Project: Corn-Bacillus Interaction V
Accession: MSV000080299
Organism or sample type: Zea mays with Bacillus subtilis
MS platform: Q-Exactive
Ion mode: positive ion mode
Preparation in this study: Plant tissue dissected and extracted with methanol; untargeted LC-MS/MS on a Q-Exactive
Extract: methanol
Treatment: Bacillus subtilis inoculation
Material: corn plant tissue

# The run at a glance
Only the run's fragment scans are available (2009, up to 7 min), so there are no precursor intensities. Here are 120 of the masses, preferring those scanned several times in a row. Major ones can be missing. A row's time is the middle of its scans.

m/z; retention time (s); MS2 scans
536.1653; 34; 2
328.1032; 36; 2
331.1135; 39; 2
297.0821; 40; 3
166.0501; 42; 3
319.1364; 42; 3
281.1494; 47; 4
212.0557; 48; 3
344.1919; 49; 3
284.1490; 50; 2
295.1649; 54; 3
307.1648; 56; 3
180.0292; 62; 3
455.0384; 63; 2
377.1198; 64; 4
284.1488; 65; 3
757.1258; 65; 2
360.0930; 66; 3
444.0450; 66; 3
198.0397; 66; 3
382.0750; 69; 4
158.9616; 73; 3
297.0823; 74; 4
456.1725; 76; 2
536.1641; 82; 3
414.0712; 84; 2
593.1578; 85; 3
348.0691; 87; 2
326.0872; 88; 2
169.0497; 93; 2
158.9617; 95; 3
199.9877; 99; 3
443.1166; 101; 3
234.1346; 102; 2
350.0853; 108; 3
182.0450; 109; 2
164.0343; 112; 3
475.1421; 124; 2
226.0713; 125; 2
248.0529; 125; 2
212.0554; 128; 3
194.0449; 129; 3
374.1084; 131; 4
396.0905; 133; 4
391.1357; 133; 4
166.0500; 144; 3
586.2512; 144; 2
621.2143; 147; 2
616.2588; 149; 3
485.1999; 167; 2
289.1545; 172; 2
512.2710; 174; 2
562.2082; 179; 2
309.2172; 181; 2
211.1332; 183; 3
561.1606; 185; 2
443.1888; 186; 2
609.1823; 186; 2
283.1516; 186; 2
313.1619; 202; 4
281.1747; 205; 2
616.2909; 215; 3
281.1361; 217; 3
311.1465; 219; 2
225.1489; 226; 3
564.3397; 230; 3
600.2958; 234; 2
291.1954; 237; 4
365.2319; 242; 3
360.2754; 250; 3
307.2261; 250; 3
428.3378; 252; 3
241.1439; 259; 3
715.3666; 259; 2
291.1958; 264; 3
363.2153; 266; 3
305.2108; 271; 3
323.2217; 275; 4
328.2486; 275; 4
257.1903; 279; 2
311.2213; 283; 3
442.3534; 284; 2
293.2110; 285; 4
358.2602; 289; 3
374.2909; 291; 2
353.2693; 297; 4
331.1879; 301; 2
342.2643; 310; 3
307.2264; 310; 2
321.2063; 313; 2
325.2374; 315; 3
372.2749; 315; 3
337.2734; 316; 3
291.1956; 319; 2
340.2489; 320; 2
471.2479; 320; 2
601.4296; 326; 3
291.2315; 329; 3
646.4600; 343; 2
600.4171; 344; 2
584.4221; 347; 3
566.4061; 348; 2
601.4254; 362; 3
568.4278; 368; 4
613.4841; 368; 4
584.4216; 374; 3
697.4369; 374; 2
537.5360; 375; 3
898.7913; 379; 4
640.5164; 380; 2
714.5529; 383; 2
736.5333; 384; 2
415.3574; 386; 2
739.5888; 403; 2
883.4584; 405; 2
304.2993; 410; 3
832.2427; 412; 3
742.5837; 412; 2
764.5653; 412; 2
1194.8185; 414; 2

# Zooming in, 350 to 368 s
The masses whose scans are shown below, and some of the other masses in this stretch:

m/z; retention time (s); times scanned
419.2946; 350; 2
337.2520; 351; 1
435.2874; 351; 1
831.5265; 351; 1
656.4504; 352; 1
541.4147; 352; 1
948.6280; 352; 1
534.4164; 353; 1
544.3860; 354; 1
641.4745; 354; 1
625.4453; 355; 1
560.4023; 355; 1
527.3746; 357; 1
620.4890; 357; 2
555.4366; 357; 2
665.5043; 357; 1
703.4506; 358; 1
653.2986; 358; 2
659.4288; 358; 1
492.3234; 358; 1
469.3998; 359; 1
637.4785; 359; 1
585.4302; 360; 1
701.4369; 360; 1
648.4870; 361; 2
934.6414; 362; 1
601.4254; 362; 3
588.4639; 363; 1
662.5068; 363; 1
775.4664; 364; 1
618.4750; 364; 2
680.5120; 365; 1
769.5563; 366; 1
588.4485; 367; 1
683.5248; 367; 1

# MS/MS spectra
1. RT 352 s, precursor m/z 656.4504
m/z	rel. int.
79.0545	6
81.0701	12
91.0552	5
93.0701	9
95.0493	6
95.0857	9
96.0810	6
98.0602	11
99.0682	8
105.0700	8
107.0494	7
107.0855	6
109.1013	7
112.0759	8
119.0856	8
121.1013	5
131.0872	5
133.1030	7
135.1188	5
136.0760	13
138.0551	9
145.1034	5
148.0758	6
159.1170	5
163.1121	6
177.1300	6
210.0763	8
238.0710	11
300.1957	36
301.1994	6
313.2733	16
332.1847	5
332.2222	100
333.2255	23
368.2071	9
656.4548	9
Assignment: By mass alone: 163.1121 C11H15O+, 159.1170 C12H15+, 119.0856 C9H11+, 109.1013 C8H13+, 107.0855 C8H11+, 107.0494 C7H7O+, 105.0700 C8H9+, 96.0810 C6H10N+, 95.0857 C7H11+, 93.0701 C7H9+, 81.0701 C6H9+, 79.0545 C6H7+. Candidate ion formulas, none certain: C34H62N3O9+, score 0.14. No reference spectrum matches.

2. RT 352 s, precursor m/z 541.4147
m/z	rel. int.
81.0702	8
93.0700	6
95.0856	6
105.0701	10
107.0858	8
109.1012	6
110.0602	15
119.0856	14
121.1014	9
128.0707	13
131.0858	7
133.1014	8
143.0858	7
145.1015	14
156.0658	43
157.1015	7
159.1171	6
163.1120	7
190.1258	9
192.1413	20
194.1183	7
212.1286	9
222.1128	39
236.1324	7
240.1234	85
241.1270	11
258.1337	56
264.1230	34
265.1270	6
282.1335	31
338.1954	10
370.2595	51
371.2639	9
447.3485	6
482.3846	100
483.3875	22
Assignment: By mass alone: 159.1171 C12H15+, 157.1015 C12H13+, 145.1015 C11H13+, 143.0858 C11H11+, 133.1014 C10H13+, 131.0858 C10H11+, 119.0856 C9H11+, 109.1012 C8H13+, 107.0858 C8H11+, 105.0701 C8H9+, 95.0856 C7H11+, 93.0700 C7H9+, 81.0702 C6H9+. No confident formula. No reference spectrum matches.

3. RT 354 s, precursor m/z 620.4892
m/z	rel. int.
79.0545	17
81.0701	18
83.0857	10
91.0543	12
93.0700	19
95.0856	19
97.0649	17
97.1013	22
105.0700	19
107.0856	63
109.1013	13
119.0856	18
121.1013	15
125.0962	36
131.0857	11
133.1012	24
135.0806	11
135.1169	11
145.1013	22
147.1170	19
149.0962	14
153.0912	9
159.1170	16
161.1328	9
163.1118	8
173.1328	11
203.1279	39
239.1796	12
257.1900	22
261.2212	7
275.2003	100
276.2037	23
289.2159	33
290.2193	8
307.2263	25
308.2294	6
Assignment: Best ion formula, uncertain: C37H66NO6+. Estimated probability 0.56.
Fragment ions:
m/z 307.2263 C19H31O3+
m/z 289.2159 C19H29O2+
m/z 275.2003 C18H27O2+
m/z 261.2212 C18H29O+
m/z 257.1900 C18H25O+
m/z 239.1796 C18H23+
m/z 203.1279 C10H19O4+
m/z 173.1328 C13H17+
m/z 163.1118 C11H15O+
m/z 161.1328 C12H17+
m/z 159.1170 C12H15+
m/z 153.0912 C9H13O2+
m/z 149.0962 C10H13O+
m/z 147.1170 C11H15+
m/z 145.1013 C11H13+
m/z 135.1169 C10H15+
m/z 135.0806 C9H11O+
m/z 133.1012 C10H13+
m/z 131.0857 C10H11+
m/z 125.0962 C8H13O+
m/z 119.0856 C9H11+
m/z 109.1013 C8H13+
m/z 107.0856 C8H11+
m/z 105.0700 C8H9+
m/z 97.1013 C7H13+
m/z 97.0649 C6H9O+
m/z 95.0856 C7H11+
m/z 93.0700 C7H9+
m/z 91.0543 C7H7+
m/z 83.0857 C6H11+
m/z 81.0701 C6H9+
m/z 79.0545 C6H7+

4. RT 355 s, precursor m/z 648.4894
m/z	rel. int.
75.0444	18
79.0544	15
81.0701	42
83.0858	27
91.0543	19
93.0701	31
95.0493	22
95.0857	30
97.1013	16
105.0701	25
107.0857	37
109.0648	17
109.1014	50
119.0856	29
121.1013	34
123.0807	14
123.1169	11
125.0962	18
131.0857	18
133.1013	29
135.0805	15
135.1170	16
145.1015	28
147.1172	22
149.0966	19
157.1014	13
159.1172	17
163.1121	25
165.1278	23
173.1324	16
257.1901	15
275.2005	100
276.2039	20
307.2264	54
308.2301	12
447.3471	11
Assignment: By mass alone: 173.1324 C13H17+, 165.1278 C11H17O+, 159.1172 C12H15+, 157.1014 C12H13+, 149.0966 C10H13O+, 147.1172 C11H15+, 145.1015 C11H13+, 135.1170 C10H15+, 133.1013 C10H13+, 131.0857 C10H11+, 123.1169 C9H15+, 123.0807 C8H11O+, 119.0856 C9H11+, 109.1014 C8H13+, 107.0857 C8H11+, 105.0701 C8H9+, 97.1013 C7H13+, 95.0857 C7H11+, 93.0701 C7H9+, 91.0543 C7H7+, 83.0858 C6H11+, 81.0701 C6H9+, 79.0544 C6H7+, 75.0444 C3H7O2+. No confident formula. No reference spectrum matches.

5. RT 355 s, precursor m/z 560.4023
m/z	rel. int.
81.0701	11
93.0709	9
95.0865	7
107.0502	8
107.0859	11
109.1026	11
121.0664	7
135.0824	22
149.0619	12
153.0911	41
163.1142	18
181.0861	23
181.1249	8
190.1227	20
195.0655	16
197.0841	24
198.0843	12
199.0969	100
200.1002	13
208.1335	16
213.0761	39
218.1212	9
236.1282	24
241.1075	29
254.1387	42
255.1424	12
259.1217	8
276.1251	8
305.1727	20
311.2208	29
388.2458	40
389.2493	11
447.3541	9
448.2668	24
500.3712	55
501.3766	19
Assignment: By mass alone: 107.0859 C8H11+, 95.0865 C7H11+, 93.0709 C7H9+, 81.0701 C6H9+. No confident formula. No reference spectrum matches.

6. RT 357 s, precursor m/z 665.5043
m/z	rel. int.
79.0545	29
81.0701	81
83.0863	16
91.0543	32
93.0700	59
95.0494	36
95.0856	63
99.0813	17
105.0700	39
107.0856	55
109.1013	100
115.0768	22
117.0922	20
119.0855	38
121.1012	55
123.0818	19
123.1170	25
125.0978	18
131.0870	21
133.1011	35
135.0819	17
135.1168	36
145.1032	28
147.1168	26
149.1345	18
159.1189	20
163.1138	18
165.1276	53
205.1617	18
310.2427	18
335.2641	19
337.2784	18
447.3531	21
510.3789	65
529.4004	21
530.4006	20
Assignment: By mass alone: 147.1168 C11H15+, 135.1168 C10H15+, 133.1011 C10H13+, 123.1170 C9H15+, 119.0855 C9H11+, 109.1013 C8H13+, 107.0856 C8H11+, 105.0700 C8H9+, 99.0813 C6H11O+, 95.0856 C7H11+, 95.0494 C6H7O+, 93.0700 C7H9+, 91.0543 C7H7+, 83.0863 C6H11+, 81.0701 C6H9+, 79.0545 C6H7+. No confident formula. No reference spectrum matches.

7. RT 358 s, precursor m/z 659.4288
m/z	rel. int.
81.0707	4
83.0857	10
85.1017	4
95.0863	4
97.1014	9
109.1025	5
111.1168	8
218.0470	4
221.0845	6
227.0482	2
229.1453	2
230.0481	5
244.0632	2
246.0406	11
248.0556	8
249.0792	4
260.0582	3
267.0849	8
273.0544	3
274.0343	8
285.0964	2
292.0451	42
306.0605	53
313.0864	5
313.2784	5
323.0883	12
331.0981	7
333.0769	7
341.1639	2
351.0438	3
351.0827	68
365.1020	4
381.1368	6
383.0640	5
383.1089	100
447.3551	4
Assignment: Best ion formula, uncertain: C37H64KO7+. This ion alone may not settle the call. Much of the strong signal is not assigned to this ion.

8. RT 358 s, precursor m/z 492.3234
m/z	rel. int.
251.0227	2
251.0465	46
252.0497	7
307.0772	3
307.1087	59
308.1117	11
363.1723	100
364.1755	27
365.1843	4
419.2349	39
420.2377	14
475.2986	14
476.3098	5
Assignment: [M+NH4]+ of C28H43O4P; best candidate, uncertain: bis(2,4-ditert-butylphenyl) hydrogen phosphate, CC(C)(C)c1ccc(OP(=O)(O)Oc2ccc(C(C)(C)C)cc2C(C)(C)C)c(C(C)(C)C)c1. Estimated probability 0.64. Likely class: Organic phosphoric acids and derivatives.
Fragment ions:
m/z 475.2986 C28H44O4P+ loss of NH3
m/z 419.2349 C24H36O4P+ loss of C4H11N
m/z 363.1723 C20H28O4P+
m/z 307.1087 C16H20O4P+
m/z 251.0465 C12H12O4P+
Ranked candidates for C28H43O4P [M+NH4]+:
bis(2,4-ditert-butylphenyl) hydrogen phosphate, CC(C)(C)c1ccc(OP(=O)(O)Oc2ccc(C(C)(C)C)cc2C(C)(C)C)c(C(C)(C)C)c1 (64%)
bis(2,6-ditert-butylphenyl) hydrogen phosphate, CC(C)(C)c1cccc(C(C)(C)C)c1OP(=O)(O)Oc1c(C(C)(C)C)cccc1C(C)(C)C (4%)
bis(3,5-ditert-butylphenyl) hydrogen phosphate, CC(C)(C)c1cc(OP(=O)(O)Oc2cc(C(C)(C)C)cc(C(C)(C)C)c2)cc(C(C)(C)C)c1 (3%)
not listed (29%)

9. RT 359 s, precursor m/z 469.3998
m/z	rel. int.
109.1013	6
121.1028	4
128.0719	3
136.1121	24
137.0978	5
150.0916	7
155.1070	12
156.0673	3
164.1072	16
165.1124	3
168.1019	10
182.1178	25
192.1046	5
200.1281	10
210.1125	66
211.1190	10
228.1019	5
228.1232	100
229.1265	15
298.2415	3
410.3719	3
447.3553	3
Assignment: By mass alone: 155.1070 C9H15O2+, 136.1121 C9H14N+, 109.1013 C8H13+. Candidate ion formulas, none certain: C27H53N2O4+, score 0.43. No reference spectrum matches.

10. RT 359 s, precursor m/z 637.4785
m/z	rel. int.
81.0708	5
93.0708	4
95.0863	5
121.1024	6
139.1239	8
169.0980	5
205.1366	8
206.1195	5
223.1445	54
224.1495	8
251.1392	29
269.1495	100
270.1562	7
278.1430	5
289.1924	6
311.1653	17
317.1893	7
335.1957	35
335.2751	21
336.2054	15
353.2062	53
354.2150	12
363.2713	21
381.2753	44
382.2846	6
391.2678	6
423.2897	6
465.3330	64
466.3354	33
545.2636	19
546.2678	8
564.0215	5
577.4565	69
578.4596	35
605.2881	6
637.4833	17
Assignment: Mass differences fit C2H4O2 to 577.4565. By mass alone: 139.1239 C8H15N2+, 95.0863 C7H11+. No confident formula. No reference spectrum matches.

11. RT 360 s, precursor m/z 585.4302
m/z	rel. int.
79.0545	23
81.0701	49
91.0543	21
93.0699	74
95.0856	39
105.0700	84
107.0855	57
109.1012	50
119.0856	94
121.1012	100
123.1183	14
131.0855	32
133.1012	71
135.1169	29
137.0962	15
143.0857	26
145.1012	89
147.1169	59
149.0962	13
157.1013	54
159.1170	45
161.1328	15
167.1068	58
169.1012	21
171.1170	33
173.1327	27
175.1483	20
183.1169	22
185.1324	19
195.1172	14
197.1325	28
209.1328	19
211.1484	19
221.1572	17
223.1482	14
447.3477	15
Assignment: [M+H]+ of C40H56O3; best candidate, uncertain: Antheraxanthin, CC(C=CC=C(C)C=CC1=C(C)CC(O)CC1(C)C)=CC=CC=C(C)C=CC=C(C)C=CC12OC1(C)CC(O)CC2(C)C. Estimated probability 0.52. Likely class: Prenol lipids.
Fragment ions:
m/z 223.1482 C17H19+
m/z 211.1484 C16H19+
m/z 209.1328 C16H17+
m/z 197.1325 C15H17+
m/z 195.1172 C15H15+
m/z 185.1324 C14H17+
m/z 183.1169 C14H15+
m/z 175.1483 C13H19+
m/z 173.1327 C13H17+
m/z 171.1170 C13H15+
m/z 169.1012 C13H13+
m/z 167.1068 C10H15O2+
m/z 161.1328 C12H17+
m/z 159.1170 C12H15+
m/z 157.1013 C12H13+
m/z 149.0962 C10H13O+
m/z 147.1169 C11H15+
m/z 145.1012 C11H13+
m/z 143.0857 C11H11+
m/z 137.0962 C9H13O+
m/z 135.1169 C10H15+
m/z 133.1012 C10H13+
m/z 131.0855 C10H11+
m/z 119.0856 C9H11+
m/z 109.1012 C8H13+
m/z 107.0855 C8H11+
m/z 105.0700 C8H9+
m/z 95.0856 C7H11+
m/z 93.0699 C7H9+
m/z 91.0543 C7H7+
m/z 81.0701 C6H9+
m/z 79.0545 C6H7+
Ranked candidates for C40H56O3 [M+H]+:
Antheraxanthin, CC(C=CC=C(C)C=CC1=C(C)CC(O)CC1(C)C)=CC=CC=C(C)C=CC=C(C)C=CC12OC1(C)CC(O)CC2(C)C (52%)
Flavoxanthin, CC(C=CC=C(C)C=CC1C(C)=CC(O)CC1(C)C)=CC=CC=C(C)C=CC=C(C)C1C=C2C(C)(C)CC(O)CC2(C)O1 (14%)
CC(C=CC=C(C)C=CC1C(C)=CC(O)CC1(C)C)=CC=CC=C(C)C=CC=C(C)C=CC1(O)C(C)=CC(O)CC1(C)C (7%)
not listed (27%)

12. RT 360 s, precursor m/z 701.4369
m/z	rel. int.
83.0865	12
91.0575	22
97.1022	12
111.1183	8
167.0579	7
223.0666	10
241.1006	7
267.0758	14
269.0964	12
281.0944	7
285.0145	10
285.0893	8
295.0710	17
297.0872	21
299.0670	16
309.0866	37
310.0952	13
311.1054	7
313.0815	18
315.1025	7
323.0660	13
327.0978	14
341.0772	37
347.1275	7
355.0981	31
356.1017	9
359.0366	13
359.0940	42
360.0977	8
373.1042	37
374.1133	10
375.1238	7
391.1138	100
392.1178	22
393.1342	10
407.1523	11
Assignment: By mass alone: 97.1022 C7H13+, 83.0865 C6H11+. No confident formula. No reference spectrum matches.

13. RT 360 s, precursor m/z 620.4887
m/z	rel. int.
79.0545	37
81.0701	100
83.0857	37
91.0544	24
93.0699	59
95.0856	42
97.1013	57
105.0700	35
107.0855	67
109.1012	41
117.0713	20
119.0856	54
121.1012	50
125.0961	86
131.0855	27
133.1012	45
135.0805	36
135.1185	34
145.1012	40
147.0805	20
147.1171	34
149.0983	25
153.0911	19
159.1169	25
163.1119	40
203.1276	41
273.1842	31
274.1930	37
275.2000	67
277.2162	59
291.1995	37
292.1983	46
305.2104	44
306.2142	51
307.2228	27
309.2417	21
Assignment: Best ion formula, uncertain: C37H66NO6+. Estimated probability 0.56.
Fragment ions:
m/z 309.2417 C19H33O3+
m/z 305.2104 C19H29O3+
m/z 291.1995 C21H25N+•
m/z 277.2162 C18H29O2+
m/z 275.2000 C18H27O2+
m/z 274.1930 C18H26O2+•
m/z 273.1842 C18H25O2+
m/z 203.1276 C10H19O4+
m/z 163.1119 C11H15O+
m/z 159.1169 C12H15+
m/z 153.0911 C9H13O2+
m/z 147.1171 C11H15+
m/z 147.0805 C10H11O+
m/z 145.1012 C11H13+
m/z 135.0805 C9H11O+
m/z 133.1012 C10H13+
m/z 131.0855 C10H11+
m/z 125.0961 C8H13O+
m/z 119.0856 C9H11+
m/z 109.1012 C8H13+
m/z 107.0855 C8H11+
m/z 105.0700 C8H9+
m/z 97.1013 C7H13+
m/z 95.0856 C7H11+
m/z 93.0699 C7H9+
m/z 91.0544 C7H7+
m/z 83.0857 C6H11+
m/z 81.0701 C6H9+
m/z 79.0545 C6H7+

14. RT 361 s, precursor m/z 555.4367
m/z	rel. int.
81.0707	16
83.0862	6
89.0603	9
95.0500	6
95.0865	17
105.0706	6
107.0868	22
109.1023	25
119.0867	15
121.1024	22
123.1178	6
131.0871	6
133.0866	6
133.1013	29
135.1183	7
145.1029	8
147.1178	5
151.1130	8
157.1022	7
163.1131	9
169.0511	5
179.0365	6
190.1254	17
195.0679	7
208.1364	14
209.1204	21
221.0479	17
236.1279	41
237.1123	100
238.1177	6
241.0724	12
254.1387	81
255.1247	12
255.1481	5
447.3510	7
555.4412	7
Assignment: Best ion formula, uncertain: C31H59N2O6+. This ion alone may not settle the call. Estimated probability 0.59.
Fragment ions:
m/z 555.4412 precursor
m/z 255.1481 C16H19N2O+
m/z 255.1247 C16H17NO2+•
m/z 254.1387 C13H20NO4+
m/z 241.0724 C11H13O6+
m/z 237.1123 C13H17O4+
m/z 236.1279 C13H18NO3+
m/z 209.1204 C15H15N+•
m/z 157.1022 C12H13+
m/z 147.1178 C11H15+
m/z 133.1013 C10H13+
m/z 123.1178 C9H15+
m/z 105.0706 C8H9+
m/z 95.0865 C7H11+
m/z 95.0500 C6H7O+
m/z 83.0862 C6H11+
m/z 81.0707 C6H9+

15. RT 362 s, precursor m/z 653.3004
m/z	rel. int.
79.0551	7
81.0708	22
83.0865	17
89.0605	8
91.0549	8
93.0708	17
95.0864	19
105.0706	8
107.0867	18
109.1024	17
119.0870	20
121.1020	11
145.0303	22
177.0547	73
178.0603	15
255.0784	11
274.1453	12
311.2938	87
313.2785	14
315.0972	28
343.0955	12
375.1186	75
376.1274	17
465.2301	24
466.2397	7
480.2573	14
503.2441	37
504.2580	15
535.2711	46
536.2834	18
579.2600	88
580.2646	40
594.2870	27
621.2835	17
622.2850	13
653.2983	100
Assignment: Best ion formula, uncertain: C37H41N4O7+. This scan alone may not settle the call. Estimated probability 0.67.
Fragment ions:
m/z 653.2983 precursor
m/z 579.2600 C34H35N4O5+ loss of C3H6O2
m/z 466.2397 C31H32NO3+
m/z 375.1186 C18H19N2O7+
m/z 315.0972 C16H15N2O5+
m/z 274.1453 C16H20NO3+
m/z 255.0784 C17H9N3+•
m/z 177.0547 C10H9O3+
m/z 105.0706 C8H9+
m/z 95.0864 C7H11+
m/z 93.0708 C7H9+
m/z 91.0549 C7H7+
m/z 83.0865 C6H11+
m/z 81.0708 C6H9+
m/z 79.0551 C6H7+
Ranked candidates for C37H40N4O7 [M+H]+:
C=Cc1c2[nH]c(c1C)C=C1N=C(C(=C(O)C(=O)OC)C3=NC(=CC4=NC(=C2)C(C)=C4CC)C(C)=C3C(=O)OC)C(CCC(=O)OC)C1C (12%)
C=CC1=C(C)C2=NC1=CC1=NC(=C(CC)C1=CO)C=C1N=C(C(CC(=O)OC)=C3NC(=C2)C(C)C3CCC(=O)OC)C(C(=O)OC)=C1C (3%)
not listed (85%)

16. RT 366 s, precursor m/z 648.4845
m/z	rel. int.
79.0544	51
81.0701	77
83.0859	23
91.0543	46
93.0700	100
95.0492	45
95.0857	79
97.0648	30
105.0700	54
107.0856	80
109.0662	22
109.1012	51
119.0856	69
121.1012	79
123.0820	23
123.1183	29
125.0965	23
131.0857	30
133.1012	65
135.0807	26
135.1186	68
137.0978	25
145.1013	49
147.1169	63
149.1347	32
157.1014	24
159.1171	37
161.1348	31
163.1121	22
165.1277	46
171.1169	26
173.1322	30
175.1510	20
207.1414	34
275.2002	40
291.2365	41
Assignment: By mass alone: 173.1322 C13H17+, 171.1169 C13H15+, 165.1277 C11H17O+, 159.1171 C12H15+, 157.1014 C12H13+, 147.1169 C11H15+, 145.1013 C11H13+, 133.1012 C10H13+, 131.0857 C10H11+, 125.0965 C8H13O+, 119.0856 C9H11+, 109.1012 C8H13+, 107.0856 C8H11+, 105.0700 C8H9+, 95.0857 C7H11+, 93.0700 C7H9+, 91.0543 C7H7+, 83.0859 C6H11+, 81.0701 C6H9+, 79.0544 C6H7+. Candidate ion formulas, none certain: C35H70NO7S+, score 0.08. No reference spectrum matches.

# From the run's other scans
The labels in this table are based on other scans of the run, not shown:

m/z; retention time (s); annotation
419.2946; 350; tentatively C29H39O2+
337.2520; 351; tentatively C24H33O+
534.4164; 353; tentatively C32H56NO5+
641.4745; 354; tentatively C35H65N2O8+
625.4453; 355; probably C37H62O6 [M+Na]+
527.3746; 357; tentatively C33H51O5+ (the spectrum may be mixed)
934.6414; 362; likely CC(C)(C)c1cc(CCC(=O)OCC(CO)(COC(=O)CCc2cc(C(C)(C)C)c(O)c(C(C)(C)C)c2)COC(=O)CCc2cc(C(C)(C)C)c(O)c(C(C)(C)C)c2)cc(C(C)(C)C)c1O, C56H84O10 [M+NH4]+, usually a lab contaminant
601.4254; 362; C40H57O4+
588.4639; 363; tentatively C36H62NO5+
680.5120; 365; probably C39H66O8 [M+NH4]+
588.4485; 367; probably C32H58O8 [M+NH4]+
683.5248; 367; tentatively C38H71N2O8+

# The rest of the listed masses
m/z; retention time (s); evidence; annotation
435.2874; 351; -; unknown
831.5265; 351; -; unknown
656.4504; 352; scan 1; unknown
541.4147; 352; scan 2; unknown
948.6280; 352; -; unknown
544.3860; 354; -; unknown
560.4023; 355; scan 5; unknown
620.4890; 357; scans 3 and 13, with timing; probably [M+NH4]+ of the molecule that gives 625.4453 (C37H62O6)
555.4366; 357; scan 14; tentatively C31H59N2O6+
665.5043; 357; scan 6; unknown
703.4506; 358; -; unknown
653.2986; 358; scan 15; tentatively C37H41N4O7+
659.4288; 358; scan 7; tentatively C37H64KO7+ (the spectrum may be mixed)
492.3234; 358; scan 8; tentatively bis(2,4-ditert-butylphenyl) hydrogen phosphate, C28H43O4P [M+NH4]+, usually a lab contaminant
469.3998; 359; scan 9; unknown
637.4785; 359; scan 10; unknown
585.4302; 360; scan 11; tentatively Antheraxanthin, C40H56O3 [M+H]+
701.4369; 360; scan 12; unknown
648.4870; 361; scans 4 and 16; unknown
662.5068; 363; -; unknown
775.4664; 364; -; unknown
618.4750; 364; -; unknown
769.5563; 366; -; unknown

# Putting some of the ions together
- At 355 s, 2 masses probably come from one molecule, C37H62O6: 625.4453 [M+Na]+ and 620.4890 [M+NH4]+.